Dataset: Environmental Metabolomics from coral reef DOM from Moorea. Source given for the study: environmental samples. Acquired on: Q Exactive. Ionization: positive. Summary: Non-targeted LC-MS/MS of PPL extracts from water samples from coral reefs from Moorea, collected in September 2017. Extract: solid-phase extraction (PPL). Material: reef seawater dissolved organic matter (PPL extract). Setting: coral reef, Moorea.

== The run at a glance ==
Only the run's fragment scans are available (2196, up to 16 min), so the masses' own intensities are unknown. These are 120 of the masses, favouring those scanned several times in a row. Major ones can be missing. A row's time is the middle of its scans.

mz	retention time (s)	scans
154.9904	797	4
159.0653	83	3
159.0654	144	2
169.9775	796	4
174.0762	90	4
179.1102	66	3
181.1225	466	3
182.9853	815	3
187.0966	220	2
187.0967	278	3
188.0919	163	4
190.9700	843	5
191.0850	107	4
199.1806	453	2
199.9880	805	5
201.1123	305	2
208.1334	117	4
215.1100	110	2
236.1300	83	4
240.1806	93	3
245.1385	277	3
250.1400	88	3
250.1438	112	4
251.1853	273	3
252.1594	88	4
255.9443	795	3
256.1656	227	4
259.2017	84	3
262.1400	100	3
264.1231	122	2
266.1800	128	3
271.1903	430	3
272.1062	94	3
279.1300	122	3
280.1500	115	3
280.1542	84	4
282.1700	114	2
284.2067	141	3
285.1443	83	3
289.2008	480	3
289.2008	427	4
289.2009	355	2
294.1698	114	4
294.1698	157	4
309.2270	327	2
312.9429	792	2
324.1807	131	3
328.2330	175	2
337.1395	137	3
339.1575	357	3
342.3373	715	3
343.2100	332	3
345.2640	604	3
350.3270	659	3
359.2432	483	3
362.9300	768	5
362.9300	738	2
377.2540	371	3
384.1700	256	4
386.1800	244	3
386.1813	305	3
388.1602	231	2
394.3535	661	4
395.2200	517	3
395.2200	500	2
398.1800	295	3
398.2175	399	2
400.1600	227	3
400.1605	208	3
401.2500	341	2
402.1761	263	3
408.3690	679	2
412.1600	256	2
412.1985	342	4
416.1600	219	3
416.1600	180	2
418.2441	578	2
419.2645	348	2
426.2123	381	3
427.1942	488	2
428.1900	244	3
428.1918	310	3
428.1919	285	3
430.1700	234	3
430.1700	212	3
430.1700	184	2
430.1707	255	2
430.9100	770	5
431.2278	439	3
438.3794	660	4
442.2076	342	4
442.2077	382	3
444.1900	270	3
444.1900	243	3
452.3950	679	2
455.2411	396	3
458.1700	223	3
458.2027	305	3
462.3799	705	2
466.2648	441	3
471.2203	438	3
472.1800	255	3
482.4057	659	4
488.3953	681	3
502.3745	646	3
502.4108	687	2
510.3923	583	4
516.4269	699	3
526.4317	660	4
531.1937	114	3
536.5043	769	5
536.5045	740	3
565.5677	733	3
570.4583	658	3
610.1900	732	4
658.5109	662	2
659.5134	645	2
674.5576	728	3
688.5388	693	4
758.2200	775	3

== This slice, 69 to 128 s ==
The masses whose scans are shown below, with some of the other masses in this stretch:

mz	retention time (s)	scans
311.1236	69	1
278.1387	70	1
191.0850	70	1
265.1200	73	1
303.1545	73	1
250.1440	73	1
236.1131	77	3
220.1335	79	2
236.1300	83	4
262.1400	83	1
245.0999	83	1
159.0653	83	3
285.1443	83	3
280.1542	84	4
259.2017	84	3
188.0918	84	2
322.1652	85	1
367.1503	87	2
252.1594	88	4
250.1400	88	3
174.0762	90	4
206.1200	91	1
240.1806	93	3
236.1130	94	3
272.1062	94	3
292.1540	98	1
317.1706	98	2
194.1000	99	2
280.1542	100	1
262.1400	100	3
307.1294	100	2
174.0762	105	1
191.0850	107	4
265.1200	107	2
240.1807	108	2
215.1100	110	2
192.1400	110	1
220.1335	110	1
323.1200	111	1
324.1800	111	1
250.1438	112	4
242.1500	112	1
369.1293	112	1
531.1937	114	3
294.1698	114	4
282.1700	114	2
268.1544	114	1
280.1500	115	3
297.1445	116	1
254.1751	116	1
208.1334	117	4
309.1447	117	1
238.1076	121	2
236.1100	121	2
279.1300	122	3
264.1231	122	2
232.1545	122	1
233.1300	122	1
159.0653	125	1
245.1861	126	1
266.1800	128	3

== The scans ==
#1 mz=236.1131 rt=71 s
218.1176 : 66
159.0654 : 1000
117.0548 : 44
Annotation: Assigned product ions: 159.0654 C7H11O4+, 117.0548 C5H9O3+. Likely triacetin, CC(=O)OCC(COC(C)=O)OC(C)=O (C9H14O6, [M+NH4]+). Confidence 0.82.
Structure candidates for C9H14O6 [M+NH4]+, most likely first: triacetin, CC(=O)OCC(COC(C)=O)OC(C)=O (0.82); 1,1-diacetyloxypropan-2-yl acetate, CC(=O)OC(C)C(OC(C)=O)OC(C)=O (0.04); none of these (0.14)

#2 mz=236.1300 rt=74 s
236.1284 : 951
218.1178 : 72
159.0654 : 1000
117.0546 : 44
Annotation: Assigned product ions: 218.1178 C13H16NO2+, 117.0546 C5H9O3+. Ion formula probably C13H18NO3+.

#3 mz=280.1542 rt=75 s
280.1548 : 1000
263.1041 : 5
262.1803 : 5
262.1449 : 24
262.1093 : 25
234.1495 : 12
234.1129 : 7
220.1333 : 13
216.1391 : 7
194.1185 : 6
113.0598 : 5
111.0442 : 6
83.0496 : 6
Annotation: The ion is C15H22NO4+. Confidence 0.99.

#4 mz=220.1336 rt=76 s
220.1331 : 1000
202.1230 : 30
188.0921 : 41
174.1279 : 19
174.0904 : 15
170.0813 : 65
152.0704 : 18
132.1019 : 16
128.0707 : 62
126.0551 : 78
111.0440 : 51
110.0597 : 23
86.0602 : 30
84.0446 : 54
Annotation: Fragment formulas: 202.1230 C13H16NO+, 128.0707 C6H10NO2+, 126.0551 C6H8NO2+, 111.0440 C6H7O2+, 86.0602 C4H8NO+, 84.0446 C4H6NO+. The ion is C13H18NO2+. Confidence 1.00.

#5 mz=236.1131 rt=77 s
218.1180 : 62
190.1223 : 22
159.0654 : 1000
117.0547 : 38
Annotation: Likely triacetin, CC(=O)OCC(COC(C)=O)OC(C)=O (C9H14O6, [M+NH4]+). Confidence 0.82.
Structure candidates for C9H14O6 [M+NH4]+, most likely first: triacetin, CC(=O)OCC(COC(C)=O)OC(C)=O (0.82); 1,1-diacetyloxypropan-2-yl acetate, CC(=O)OC(C)C(OC(C)=O)OC(C)=O (0.04); none of these (0.14)

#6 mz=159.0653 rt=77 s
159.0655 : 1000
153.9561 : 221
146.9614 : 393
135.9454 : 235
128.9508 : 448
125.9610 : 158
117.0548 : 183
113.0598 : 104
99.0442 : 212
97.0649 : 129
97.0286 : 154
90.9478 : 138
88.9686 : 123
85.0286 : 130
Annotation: The ion is C7H11O4+. May be an in-source fragment.

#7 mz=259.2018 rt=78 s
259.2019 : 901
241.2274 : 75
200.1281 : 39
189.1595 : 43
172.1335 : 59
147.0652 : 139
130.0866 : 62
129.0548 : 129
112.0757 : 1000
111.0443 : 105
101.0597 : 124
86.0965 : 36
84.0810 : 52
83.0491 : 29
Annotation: Assigned product ions: 172.1335 C9H18NO2+, 130.0866 C6H12NO2+, 129.0548 C6H9O3+, 112.0757 C6H10NO+, 111.0443 C6H7O2+, 101.0597 C5H9O2+. Ion formula probably C13H27N2O3+. Confidence 0.84.

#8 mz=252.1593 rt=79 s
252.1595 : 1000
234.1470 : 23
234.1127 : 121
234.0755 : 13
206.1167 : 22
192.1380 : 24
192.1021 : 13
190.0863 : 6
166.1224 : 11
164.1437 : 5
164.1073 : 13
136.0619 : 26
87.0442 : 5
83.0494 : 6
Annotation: Ion formula probably C14H22NO3+.

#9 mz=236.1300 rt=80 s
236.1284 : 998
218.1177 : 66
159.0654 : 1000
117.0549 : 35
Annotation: Ion formula probably C13H18NO3+.

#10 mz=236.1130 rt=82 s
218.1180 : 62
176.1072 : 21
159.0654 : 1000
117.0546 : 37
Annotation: Likely triacetin, CC(=O)OCC(COC(C)=O)OC(C)=O (C9H14O6, [M+NH4]+). Confidence 0.82.
Structure candidates for C9H14O6 [M+NH4]+, most likely first: triacetin, CC(=O)OCC(COC(C)=O)OC(C)=O (0.82); 1,1-diacetyloxypropan-2-yl acetate, CC(=O)OC(C)C(OC(C)=O)OC(C)=O (0.04); none of these (0.14)

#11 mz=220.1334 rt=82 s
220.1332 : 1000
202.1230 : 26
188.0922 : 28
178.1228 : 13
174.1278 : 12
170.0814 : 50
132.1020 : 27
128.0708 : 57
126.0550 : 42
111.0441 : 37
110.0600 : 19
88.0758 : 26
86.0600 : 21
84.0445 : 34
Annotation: Likely formula C13H17NO2 ([M+H]+, ion C13H18NO2+). Confidence 0.78.

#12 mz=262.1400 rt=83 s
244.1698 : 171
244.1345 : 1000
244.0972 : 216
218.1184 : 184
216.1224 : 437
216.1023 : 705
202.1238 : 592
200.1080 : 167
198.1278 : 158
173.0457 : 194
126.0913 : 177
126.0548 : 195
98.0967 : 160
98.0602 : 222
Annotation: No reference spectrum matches. No formula scored well. Low-mass fragments fit 126.0913 C7H12NO+, 126.0548 C6H8NO2+, 98.0967 C6H12N+, 98.0602 C5H8NO+.

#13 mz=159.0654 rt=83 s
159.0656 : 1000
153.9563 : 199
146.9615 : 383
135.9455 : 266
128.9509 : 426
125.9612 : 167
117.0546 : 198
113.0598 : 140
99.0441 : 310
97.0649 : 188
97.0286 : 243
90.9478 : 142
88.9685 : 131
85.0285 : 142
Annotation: Assigned product ions: 117.0546 C5H9O3+, 99.0441 C5H7O2+, 97.0286 C5H5O2+. The ion is C7H11O4+. May be an in-source fragment.

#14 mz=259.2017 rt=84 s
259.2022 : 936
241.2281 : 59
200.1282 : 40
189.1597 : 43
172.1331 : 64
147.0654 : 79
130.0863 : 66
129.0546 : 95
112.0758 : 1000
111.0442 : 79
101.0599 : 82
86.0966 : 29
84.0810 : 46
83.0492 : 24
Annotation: Ion formula probably C13H27N2O3+. Confidence 0.84.

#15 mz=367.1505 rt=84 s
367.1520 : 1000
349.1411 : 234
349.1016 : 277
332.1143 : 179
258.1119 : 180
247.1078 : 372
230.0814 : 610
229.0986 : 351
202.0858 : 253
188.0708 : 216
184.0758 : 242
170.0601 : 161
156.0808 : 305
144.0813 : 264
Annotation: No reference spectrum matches. No formula scored well. Neutral losses: H2O to 349.1411, H2O + NH3 to 332.1143. Low-mass fragments fit 156.0808 C11H10N+, 144.0813 C10H10N+.

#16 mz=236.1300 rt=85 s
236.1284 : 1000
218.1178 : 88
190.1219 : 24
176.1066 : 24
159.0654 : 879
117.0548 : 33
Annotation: Likely formula C13H17NO3 ([M+H]+, ion C13H18NO3+).

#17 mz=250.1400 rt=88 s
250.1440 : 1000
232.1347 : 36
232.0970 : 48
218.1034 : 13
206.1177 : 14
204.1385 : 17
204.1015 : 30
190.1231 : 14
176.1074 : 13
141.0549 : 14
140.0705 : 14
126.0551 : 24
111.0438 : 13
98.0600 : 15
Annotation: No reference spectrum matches. No formula scored well. Low-mass fragments fit 141.0549 C7H9O3+, 140.0705 C7H10NO2+, 126.0551 C6H8NO2+, 111.0438 C6H7O2+, 98.0600 C5H8NO+.

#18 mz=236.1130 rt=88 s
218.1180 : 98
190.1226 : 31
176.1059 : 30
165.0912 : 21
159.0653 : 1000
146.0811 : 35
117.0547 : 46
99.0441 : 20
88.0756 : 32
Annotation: Likely triacetin, CC(=O)OCC(COC(C)=O)OC(C)=O (C9H14O6, [M+NH4]+). Confidence 0.81.
Structure candidates for C9H14O6 [M+NH4]+, most likely first: triacetin, CC(=O)OCC(COC(C)=O)OC(C)=O (0.81); 1,1-diacetyloxypropan-2-yl acetate, CC(=O)OC(C)C(OC(C)=O)OC(C)=O (0.04); none of these (0.15)

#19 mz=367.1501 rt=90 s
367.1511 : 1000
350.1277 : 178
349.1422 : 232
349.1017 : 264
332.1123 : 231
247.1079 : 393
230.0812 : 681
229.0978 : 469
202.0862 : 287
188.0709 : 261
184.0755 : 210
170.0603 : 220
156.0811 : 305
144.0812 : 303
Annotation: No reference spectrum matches. Tentative formulas, best first: C17H23N2O7+ 0.71. Top candidate: [M+H]+ of C17H22N2O7. Neutral losses: H2O + NH3 to 332.1123. Low-mass fragments fit 156.0811 C11H10N+, 144.0812 C10H10N+.

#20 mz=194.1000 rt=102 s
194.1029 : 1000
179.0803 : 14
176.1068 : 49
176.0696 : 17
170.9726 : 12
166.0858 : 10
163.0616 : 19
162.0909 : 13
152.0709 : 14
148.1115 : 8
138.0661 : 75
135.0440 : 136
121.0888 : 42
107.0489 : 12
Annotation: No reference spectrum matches. No formula scored well.

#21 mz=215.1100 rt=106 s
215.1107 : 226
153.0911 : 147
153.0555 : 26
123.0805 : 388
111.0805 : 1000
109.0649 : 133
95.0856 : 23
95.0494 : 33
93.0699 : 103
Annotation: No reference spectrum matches. Tentative formulas, best first: C11H19O2S+ 0.78. Assuming C11H19O2S+: fragments: 153.0911 C9H13O2+, 123.0805 C8H11O+, 111.0805 C7H11O+.

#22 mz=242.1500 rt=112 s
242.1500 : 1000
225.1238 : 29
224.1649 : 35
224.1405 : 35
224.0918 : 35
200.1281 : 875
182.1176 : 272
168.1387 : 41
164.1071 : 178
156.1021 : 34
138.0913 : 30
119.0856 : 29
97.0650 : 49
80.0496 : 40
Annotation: Assigned ions: 200.1281 C10H18NO3+, 182.1176 C10H16NO2+, 168.1387 C10H18NO+, 164.1071 C10H14NO+, 97.0650 C6H9O+, 80.0496 C5H6N+. Likely formula C11H19N3O3 ([M+H]+, ion C11H20N3O3+). Confidence 0.94.
Structure candidates for C11H19N3O3 [M+H]+, most likely first: CC1(O)CC2CNC(=N)NC2(C)C(=O)CC1O (0.11); CC12CC3CNC(=N)NC3(C)C(O)(CC1O)O2 (0.09); none of these (0.80)

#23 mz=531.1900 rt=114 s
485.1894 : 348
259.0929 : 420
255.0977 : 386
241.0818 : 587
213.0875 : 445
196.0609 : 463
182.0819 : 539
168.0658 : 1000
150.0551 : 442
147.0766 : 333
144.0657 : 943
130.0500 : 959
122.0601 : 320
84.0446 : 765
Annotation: C23H25F2N8O5+ fits the precursor's mass; [M+H]+ of C23H24F2N8O5. Structure not assigned.

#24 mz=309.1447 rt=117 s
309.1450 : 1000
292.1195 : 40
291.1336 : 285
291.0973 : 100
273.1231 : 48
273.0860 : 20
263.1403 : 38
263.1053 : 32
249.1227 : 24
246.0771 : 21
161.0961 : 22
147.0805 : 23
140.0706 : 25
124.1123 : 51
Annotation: The ion is C15H21N2O5+. Confidence 0.98.

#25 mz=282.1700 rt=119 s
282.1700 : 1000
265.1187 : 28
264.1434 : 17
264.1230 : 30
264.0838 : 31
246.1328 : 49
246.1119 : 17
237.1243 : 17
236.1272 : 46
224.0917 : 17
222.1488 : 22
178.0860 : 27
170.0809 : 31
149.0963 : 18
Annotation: Assigned product ions: 222.1488 C13H20NO2+, 178.0860 C10H12NO2+, 170.0809 C8H12NO3+, 149.0963 C10H13O+. Likely formula C15H23NO4 ([M+H]+, ion C15H24NO4+).

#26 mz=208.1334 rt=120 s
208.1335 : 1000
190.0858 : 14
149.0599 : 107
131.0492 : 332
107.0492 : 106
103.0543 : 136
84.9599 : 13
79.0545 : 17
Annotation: The ion is C12H18NO2+. Confidence 1.00.

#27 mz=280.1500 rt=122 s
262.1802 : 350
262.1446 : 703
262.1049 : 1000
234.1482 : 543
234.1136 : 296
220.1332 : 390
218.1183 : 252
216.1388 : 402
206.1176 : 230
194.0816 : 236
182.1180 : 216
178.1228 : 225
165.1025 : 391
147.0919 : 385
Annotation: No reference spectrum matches. No formula scored well. Low-mass fragments fit 165.1025 C9H13N2O+, 147.0919 C9H11N2+.

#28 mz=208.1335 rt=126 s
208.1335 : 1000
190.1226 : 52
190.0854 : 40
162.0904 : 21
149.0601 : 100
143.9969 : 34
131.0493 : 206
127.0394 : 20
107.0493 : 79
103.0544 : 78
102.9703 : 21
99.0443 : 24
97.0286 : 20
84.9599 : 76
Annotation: The ion is C12H18NO2+. Confidence 1.00.

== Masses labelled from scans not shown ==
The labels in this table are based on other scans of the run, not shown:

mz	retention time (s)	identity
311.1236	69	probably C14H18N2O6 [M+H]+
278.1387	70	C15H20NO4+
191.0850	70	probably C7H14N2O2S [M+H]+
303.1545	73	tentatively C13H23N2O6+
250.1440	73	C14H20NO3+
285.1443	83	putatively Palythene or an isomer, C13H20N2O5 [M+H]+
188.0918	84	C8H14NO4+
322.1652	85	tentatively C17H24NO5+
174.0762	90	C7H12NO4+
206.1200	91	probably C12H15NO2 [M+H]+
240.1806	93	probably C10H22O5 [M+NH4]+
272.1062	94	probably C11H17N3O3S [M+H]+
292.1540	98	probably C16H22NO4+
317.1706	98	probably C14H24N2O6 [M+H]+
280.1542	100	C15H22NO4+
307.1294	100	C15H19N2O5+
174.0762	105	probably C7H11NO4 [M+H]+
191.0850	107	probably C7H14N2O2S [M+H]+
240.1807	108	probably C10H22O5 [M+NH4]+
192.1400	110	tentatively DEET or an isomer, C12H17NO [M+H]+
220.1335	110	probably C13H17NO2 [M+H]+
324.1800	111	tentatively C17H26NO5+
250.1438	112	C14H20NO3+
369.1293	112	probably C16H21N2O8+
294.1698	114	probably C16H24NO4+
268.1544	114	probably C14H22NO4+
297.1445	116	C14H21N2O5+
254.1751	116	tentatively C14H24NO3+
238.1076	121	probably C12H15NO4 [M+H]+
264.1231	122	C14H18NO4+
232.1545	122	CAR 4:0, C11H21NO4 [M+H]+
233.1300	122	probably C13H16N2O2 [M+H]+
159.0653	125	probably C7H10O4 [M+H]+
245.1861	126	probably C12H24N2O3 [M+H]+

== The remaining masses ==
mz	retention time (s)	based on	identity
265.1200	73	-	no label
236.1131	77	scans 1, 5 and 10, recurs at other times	likely triacetin, C9H14O6 [M+NH4]+ (perhaps background, or a peak's tail)
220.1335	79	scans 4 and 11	probably C13H17NO2 [M+H]+
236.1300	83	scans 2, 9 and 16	probably C13H17NO3 [M+H]+
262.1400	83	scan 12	no label
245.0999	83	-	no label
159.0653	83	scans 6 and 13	probably C7H11O4+
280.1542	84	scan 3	C15H22NO4+
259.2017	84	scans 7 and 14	tentatively C13H27N2O3+
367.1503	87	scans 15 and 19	no label
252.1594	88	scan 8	tentatively C14H22NO3+
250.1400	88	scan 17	no label
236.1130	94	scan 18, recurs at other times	likely triacetin, C9H14O6 [M+NH4]+ (perhaps background, or a peak's tail)
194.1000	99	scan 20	no label
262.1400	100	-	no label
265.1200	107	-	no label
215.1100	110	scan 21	no label
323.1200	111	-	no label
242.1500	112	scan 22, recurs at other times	probably C11H19N3O3 [M+H]+ (perhaps background, or a peak's tail)
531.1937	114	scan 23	probably C23H24F2N8O5 [M+H]+
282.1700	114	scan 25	probably C15H23NO4 [M+H]+
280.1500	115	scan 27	no label
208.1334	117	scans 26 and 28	C12H18NO2+
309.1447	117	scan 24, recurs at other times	C15H21N2O5+ (perhaps background, or a peak's tail)
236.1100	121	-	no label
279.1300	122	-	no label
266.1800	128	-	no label